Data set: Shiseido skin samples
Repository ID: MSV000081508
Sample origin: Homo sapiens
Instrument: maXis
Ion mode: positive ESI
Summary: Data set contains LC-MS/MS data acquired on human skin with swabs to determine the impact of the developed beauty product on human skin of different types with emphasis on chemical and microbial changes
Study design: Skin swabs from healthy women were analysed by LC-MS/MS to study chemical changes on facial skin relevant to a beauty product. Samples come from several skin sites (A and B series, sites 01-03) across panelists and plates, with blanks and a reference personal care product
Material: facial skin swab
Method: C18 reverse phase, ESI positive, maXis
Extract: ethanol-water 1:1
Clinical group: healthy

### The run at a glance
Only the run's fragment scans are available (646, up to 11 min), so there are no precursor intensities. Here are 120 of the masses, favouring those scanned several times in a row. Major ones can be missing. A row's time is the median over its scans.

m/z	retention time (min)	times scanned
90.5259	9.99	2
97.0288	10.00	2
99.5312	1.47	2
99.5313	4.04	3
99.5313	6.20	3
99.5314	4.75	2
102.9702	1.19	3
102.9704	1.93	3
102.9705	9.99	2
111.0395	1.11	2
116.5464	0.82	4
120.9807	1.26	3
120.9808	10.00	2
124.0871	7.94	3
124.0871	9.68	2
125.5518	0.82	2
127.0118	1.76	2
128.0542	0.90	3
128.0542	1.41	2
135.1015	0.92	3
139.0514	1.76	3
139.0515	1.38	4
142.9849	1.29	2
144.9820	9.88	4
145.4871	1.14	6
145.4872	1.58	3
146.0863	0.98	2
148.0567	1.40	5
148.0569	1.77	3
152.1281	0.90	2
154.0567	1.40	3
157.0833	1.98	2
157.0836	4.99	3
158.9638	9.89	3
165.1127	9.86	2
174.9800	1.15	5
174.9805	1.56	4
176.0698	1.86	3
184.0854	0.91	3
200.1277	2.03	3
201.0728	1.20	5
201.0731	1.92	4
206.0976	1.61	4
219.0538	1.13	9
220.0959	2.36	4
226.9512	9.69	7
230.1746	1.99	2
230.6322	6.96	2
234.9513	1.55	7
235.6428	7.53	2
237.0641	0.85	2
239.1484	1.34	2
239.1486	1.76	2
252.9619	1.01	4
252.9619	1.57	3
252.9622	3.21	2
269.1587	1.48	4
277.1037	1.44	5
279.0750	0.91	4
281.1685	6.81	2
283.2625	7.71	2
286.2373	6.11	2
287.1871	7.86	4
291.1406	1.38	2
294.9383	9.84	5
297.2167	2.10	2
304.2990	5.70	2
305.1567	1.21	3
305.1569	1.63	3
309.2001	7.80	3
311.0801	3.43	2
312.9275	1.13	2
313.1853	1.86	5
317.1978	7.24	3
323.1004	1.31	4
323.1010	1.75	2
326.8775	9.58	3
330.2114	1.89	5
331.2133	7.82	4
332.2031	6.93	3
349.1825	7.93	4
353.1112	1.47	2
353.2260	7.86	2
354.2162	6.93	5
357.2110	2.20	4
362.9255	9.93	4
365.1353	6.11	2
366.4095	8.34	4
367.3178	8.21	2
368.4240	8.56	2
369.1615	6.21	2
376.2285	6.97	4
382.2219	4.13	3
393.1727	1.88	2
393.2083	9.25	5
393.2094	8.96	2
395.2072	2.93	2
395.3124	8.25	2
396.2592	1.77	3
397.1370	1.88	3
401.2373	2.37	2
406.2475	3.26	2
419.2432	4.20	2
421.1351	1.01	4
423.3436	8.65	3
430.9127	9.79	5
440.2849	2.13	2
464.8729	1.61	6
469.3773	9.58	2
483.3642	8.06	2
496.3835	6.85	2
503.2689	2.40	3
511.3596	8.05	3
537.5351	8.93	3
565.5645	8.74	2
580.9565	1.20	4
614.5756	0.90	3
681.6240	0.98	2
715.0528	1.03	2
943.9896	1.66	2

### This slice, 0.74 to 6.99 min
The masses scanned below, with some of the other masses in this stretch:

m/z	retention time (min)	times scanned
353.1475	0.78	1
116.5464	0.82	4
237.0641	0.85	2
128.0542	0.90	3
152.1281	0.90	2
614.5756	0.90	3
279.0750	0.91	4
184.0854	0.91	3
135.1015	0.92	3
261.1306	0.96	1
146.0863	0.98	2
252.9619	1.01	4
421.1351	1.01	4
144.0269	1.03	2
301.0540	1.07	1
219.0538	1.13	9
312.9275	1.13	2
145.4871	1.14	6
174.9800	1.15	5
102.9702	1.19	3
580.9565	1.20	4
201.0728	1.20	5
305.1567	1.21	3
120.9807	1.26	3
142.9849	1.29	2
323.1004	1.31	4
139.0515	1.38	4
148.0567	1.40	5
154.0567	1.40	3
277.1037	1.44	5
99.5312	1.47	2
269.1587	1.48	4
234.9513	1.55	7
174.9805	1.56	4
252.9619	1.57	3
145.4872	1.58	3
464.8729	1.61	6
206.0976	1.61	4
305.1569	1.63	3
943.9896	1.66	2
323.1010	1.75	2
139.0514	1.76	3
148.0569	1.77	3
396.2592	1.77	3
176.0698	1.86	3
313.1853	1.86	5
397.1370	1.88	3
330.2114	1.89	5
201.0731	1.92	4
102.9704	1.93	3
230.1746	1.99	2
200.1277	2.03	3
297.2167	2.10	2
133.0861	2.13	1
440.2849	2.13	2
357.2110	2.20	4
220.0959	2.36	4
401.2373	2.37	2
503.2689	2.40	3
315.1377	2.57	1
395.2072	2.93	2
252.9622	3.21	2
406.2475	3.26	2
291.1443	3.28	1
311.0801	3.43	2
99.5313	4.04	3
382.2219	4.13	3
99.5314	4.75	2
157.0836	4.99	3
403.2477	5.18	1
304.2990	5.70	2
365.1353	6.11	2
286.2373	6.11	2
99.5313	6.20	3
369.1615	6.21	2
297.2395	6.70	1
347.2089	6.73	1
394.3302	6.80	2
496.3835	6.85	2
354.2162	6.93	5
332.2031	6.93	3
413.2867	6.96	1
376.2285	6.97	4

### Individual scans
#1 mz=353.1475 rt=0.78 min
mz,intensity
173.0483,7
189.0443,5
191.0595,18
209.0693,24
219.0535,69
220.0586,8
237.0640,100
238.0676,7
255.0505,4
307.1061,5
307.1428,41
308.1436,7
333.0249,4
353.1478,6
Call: Tentative composition C20H21N2O4+. Confidence 0.71.
Assigned peaks: 353.1478 = C20H21N2O4+ (precursor); 307.1428 = C19H19N2O2+ (CH2O2 lost); 307.1061 = C18H15N2O3+ (C2H6O lost); 237.0640 = C14H9N2O2+; 209.0693 = C13H9N2O+; 191.0595 = C13H7N2+

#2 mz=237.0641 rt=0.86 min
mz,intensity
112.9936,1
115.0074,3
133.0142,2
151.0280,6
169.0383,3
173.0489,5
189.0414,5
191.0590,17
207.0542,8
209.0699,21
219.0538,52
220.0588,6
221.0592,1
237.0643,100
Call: Reads as metal adduct ion. Confidence 0.87.

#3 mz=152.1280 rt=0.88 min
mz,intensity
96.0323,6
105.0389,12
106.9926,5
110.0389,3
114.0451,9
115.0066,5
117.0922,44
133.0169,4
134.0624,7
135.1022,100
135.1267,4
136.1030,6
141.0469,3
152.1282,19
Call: Ion C6H18NO3+, likely [M+NH4]+ of C6H14O3; structure open. This scan alone may not settle the call. Confidence 0.76.
Possible structures for C6H14O3 [M+NH4]+ (probability): 1,1'-oxydi-2-propanol, CC(O)COCC(C)O (12%); poly(propylene glycol) macromolecule, CC(O)COC(C)CO (9%); 3-(3-hydroxypropoxy)propan-1-ol, OCCCOCCCO (5%); something else (74%)
Assigned peaks: 152.1282 = C6H18NO3+ (precursor); 135.1022 = C6H15O3+ (NH3 lost); 117.0922 = C6H13O2+ (H2O + NH3 lost)

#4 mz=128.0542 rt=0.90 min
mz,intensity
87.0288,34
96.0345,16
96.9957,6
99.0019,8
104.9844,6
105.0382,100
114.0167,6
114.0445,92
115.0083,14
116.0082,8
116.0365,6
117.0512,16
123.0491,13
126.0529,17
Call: Tentative composition C6H10NS+. This scan alone may not settle the call. Some main peaks are unassigned, so the spectrum may be mixed.

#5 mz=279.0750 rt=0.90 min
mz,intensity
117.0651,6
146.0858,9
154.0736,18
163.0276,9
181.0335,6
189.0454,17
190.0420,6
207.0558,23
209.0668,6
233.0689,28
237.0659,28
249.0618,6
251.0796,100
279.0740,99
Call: Tentative composition C16H11N2O3+. This scan alone may not settle the call. Confidence 0.72.
Assigned peaks: 279.0740 = C16H11N2O3+ (precursor); 251.0796 = C15H11N2O2+ (CO lost); 237.0659 = C14H9N2O2+ (C2H2O lost); 233.0689 = C15H9N2O+ (CH2O2 lost); 207.0558 = C13H7N2O+ (C3H4O2 lost)

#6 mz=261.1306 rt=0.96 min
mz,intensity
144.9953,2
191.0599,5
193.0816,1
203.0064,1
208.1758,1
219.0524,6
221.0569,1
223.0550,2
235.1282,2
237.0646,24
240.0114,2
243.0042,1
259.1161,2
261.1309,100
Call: Tentative composition C10H22NaO6+. Another ion of the same compound would help confirm this.

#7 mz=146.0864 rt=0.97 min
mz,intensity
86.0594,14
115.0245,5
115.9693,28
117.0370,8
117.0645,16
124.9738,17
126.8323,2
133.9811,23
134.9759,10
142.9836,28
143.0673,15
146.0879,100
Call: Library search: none. Formula: undetermined.

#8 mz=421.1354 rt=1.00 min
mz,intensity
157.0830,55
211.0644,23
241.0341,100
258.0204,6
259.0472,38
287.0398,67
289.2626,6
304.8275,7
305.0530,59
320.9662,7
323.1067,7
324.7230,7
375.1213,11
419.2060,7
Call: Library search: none. Tentative formulas, best first: C18H21N4O8+ 0.14.

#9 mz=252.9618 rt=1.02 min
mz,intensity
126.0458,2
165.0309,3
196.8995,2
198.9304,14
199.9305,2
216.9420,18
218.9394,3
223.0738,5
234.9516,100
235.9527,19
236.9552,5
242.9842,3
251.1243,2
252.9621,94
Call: Reads as inorganic or metal-containing ion. Confidence 0.80.

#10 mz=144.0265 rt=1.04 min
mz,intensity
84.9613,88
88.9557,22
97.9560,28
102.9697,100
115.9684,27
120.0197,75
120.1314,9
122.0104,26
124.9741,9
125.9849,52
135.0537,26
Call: Reads as inorganic or metal-containing ion. This scan alone may not settle the call. Confidence 0.64.

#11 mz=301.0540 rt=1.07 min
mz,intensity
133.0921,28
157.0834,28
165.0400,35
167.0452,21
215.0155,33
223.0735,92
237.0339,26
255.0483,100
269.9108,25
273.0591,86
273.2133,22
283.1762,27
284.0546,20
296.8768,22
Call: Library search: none. Formula: undetermined. Precursor loses CO to 273.0591, CH2O2 to 255.0483.

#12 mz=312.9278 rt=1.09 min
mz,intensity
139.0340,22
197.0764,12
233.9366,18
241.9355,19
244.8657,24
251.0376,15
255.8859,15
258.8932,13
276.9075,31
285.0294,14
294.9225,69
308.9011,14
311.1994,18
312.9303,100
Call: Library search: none. Formula: undetermined. Precursor loses 2 H2O to 276.9075, C5H8 to 244.8657.

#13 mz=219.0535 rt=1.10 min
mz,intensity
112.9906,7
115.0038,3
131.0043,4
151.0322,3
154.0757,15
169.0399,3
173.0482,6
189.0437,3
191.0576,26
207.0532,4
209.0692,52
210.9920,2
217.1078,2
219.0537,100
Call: Reads as metal adduct ion. Confidence 0.59.

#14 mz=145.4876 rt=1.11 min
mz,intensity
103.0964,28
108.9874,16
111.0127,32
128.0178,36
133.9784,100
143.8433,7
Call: Reads as inorganic or metal-containing ion. This scan alone may not settle the call. Confidence 0.69.

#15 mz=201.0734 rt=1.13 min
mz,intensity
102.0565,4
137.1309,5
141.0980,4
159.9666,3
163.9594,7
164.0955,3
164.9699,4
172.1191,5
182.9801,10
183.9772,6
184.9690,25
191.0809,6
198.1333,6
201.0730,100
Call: Reads as inorganic or metal-containing ion. This scan alone may not settle the call. Confidence 0.77.

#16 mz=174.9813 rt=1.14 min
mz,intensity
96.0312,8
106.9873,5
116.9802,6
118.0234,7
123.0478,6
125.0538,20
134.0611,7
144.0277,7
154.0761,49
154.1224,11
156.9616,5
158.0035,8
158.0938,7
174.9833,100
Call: Reads as inorganic or metal-containing ion. This scan alone may not settle the call. Confidence 0.71.

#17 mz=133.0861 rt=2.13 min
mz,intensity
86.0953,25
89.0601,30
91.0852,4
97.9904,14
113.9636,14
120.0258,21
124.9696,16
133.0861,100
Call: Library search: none. Formula: undetermined. Low-mass fragments fit 89.0601 C4H9O2+. Possible markers: 89.0601 (polyethylene glycol unit).

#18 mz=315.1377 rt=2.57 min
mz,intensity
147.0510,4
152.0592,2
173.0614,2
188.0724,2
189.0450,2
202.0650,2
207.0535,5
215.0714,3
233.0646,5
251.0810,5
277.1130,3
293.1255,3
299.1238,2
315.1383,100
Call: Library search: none. Formula: undetermined.

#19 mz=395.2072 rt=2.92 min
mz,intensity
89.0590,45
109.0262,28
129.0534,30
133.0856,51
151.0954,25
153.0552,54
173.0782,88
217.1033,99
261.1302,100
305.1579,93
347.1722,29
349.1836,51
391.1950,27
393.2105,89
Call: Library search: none. Formula: undetermined. Low-mass fragments fit 89.0590 C4H9O2+. Possible markers: 89.0590 (polyethylene glycol unit).

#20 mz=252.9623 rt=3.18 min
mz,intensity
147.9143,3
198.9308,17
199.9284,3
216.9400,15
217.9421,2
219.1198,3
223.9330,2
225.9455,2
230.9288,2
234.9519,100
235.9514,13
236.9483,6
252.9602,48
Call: Reads as inorganic or metal-containing ion. Confidence 0.80.

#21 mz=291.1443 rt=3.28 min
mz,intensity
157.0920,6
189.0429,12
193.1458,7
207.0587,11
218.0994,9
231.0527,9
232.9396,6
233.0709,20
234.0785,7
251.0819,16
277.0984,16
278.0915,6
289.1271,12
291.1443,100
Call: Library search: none. Formula: undetermined.

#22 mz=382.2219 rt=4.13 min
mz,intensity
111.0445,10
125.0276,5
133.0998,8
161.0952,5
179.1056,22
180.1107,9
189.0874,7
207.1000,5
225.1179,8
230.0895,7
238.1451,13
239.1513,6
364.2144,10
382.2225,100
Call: Tentative composition C20H32NO6+. Confidence 0.83.
Assigned peaks: 382.2225 = C20H32NO6+ (precursor); 364.2144 = C20H30NO5+ (H2O lost); 238.1451 = C13H20NO3+; 207.1000 = C12H15O3+; 179.1056 = C11H15O2+; 161.0952 = C11H13O+; 133.0998 = C10H13+; 111.0445 = C6H7O2+

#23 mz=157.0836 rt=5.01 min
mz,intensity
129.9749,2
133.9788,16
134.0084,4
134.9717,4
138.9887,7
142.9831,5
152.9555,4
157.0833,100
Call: Reads as inorganic or metal-containing ion. This scan alone may not settle the call. Confidence 0.70.

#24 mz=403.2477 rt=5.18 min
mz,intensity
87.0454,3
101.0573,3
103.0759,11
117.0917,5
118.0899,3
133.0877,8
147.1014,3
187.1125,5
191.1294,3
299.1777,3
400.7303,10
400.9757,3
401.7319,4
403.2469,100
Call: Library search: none. Formula: undetermined. Low-mass fragments fit 87.0454 C4H7O2+.

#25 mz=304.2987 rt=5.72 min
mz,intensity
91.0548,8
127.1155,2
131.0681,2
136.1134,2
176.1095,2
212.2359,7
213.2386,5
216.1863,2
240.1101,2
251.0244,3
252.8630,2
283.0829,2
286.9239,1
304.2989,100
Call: Ion formula C21H38N+; adduct and structure open.

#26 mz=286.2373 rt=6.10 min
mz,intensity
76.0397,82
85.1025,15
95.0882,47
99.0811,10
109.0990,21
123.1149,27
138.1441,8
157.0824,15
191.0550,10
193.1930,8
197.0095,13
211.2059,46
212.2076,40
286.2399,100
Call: Ion formula C16H32NO3+; adduct and structure open. This scan alone may not settle the call.

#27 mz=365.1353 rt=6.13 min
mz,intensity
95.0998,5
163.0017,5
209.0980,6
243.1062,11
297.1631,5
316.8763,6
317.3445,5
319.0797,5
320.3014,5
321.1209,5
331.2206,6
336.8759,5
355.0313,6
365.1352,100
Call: Ion formula C20H22NaO5+; adduct and structure open. Another ion of the same compound would help confirm this.

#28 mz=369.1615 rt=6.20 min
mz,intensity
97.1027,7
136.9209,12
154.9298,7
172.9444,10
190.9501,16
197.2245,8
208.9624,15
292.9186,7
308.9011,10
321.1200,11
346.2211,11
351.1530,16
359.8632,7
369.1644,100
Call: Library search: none. Formula: undetermined. Precursor loses H2O to 351.1530. Low-mass fragments fit 97.1027 C7H13+.

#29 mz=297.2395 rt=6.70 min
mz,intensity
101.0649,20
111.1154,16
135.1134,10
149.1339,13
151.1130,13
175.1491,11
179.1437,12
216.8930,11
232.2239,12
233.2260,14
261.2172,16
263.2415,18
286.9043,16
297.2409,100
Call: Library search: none. Formula: undetermined. Precursor loses 2 H2O to 261.2172. Low-mass fragments fit 149.1339 C11H17+, 111.1154 C8H15+.

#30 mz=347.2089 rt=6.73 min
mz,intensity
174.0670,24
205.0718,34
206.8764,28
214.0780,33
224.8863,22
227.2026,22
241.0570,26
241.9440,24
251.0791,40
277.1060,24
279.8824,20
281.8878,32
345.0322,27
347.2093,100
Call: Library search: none. Formula: undetermined.

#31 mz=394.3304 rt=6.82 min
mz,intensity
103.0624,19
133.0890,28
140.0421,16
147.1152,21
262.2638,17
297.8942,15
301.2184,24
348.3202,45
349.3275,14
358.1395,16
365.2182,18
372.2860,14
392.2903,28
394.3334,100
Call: Tentative composition C24H44NO3+. This scan alone may not settle the call.

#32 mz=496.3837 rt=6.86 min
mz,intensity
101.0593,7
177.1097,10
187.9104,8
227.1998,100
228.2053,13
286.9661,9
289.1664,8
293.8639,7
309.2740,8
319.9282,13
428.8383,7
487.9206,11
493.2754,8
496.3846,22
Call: [M+NH4]+ of C25H50O8; probably CCCCCCCCCCCC(=O)OCCOCCOCCOCCOCCOCCOC or a near isomer. Confidence 0.74. Class: Fatty Acyls. This scan alone may not settle the call.
Assigned peaks: 496.3846 = C25H54NO8+ (precursor); 227.1998 = C14H27O2+; 101.0593 = C5H9O2+

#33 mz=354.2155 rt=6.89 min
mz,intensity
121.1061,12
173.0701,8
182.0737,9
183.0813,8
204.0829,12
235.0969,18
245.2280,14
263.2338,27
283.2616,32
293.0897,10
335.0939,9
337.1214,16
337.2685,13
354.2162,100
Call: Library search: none. Formula: undetermined.

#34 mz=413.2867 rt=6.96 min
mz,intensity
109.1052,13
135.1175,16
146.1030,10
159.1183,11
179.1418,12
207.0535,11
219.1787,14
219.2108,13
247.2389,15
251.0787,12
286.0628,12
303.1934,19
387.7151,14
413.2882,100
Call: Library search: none. Formula: undetermined. Low-mass fragments fit 135.1175 C10H15+.

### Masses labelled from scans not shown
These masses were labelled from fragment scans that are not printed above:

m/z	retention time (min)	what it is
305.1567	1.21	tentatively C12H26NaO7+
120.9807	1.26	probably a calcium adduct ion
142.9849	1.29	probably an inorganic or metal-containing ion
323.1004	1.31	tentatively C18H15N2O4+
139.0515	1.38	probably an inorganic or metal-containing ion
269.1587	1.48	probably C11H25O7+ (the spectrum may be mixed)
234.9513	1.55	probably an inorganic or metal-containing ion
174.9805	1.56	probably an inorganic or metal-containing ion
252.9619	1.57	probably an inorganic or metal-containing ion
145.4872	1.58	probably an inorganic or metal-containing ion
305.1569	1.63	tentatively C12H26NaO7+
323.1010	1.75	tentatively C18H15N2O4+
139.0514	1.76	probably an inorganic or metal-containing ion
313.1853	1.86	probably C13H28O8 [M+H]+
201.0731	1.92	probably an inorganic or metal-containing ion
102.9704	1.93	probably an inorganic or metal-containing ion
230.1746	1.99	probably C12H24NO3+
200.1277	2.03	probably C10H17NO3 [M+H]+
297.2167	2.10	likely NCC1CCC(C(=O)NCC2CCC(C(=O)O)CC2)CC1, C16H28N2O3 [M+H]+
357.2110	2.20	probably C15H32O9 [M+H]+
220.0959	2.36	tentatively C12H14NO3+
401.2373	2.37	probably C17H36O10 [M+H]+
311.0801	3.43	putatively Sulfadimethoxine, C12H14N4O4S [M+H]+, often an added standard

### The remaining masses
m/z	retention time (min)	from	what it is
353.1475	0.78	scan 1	tentatively C20H21N2O4+
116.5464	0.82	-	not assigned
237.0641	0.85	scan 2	probably a metal adduct ion
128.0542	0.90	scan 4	tentatively C6H10NS+ (the spectrum may be mixed)
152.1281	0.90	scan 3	probably C6H14O3 [M+NH4]+
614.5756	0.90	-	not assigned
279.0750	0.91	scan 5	tentatively C16H11N2O3+
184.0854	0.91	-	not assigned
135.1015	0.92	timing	probably [M+H]+ of the molecule that gives 152.1281 (C6H14O3)
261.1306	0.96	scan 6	tentatively C10H22NaO6+
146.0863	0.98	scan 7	not assigned
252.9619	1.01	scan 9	probably an inorganic or metal-containing ion
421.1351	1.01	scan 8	not assigned
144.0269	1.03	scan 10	probably an inorganic or metal-containing ion
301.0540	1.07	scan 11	not assigned
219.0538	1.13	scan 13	probably a metal adduct ion
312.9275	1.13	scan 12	not assigned
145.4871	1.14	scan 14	probably an inorganic or metal-containing ion
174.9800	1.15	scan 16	probably an inorganic or metal-containing ion
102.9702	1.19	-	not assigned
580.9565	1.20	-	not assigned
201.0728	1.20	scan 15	probably an inorganic or metal-containing ion
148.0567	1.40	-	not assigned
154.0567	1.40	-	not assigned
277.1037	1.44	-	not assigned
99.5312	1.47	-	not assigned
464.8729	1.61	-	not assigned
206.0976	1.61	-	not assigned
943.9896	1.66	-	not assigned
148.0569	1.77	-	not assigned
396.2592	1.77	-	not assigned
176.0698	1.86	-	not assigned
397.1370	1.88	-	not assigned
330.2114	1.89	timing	probably [M+NH4]+ of the molecule that gives 313.1853 (C13H28O8)
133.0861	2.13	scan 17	not assigned
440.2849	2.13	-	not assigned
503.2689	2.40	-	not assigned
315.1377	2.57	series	likely a PEG-type polymer or detergent, in a series 44.026 Da apart in neutral mass
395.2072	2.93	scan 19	not assigned
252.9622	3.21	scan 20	probably an inorganic or metal-containing ion
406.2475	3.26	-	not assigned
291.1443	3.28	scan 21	not assigned
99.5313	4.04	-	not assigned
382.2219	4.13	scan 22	tentatively C20H32NO6+
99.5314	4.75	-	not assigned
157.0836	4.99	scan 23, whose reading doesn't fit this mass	not assigned
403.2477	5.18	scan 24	not assigned
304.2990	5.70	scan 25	probably C21H38N+
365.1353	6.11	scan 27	probably C20H22NaO5+
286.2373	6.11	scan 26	probably C16H32NO3+
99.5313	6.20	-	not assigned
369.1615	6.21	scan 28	not assigned
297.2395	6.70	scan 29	not assigned
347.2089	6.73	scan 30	not assigned
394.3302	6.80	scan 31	tentatively C24H44NO3+
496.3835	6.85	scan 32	likely CCCCCCCCCCCC(=O)OCCOCCOCCOCCOCCOCCOC or an isomer, C25H50O8 [M+NH4]+, usually a lab contaminant
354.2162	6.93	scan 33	not assigned
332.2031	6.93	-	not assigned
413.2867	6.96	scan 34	not assigned
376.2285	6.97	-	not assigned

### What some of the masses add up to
- At 0.90 min, 2 masses probably come from one molecule, C6H14O3: 152.1281 [M+NH4]+ and 135.1015 [M+H]+.
- At 1.86 min, 2 masses probably come from one molecule, C13H28O8: 313.1853 [M+H]+ and 330.2114 [M+NH4]+.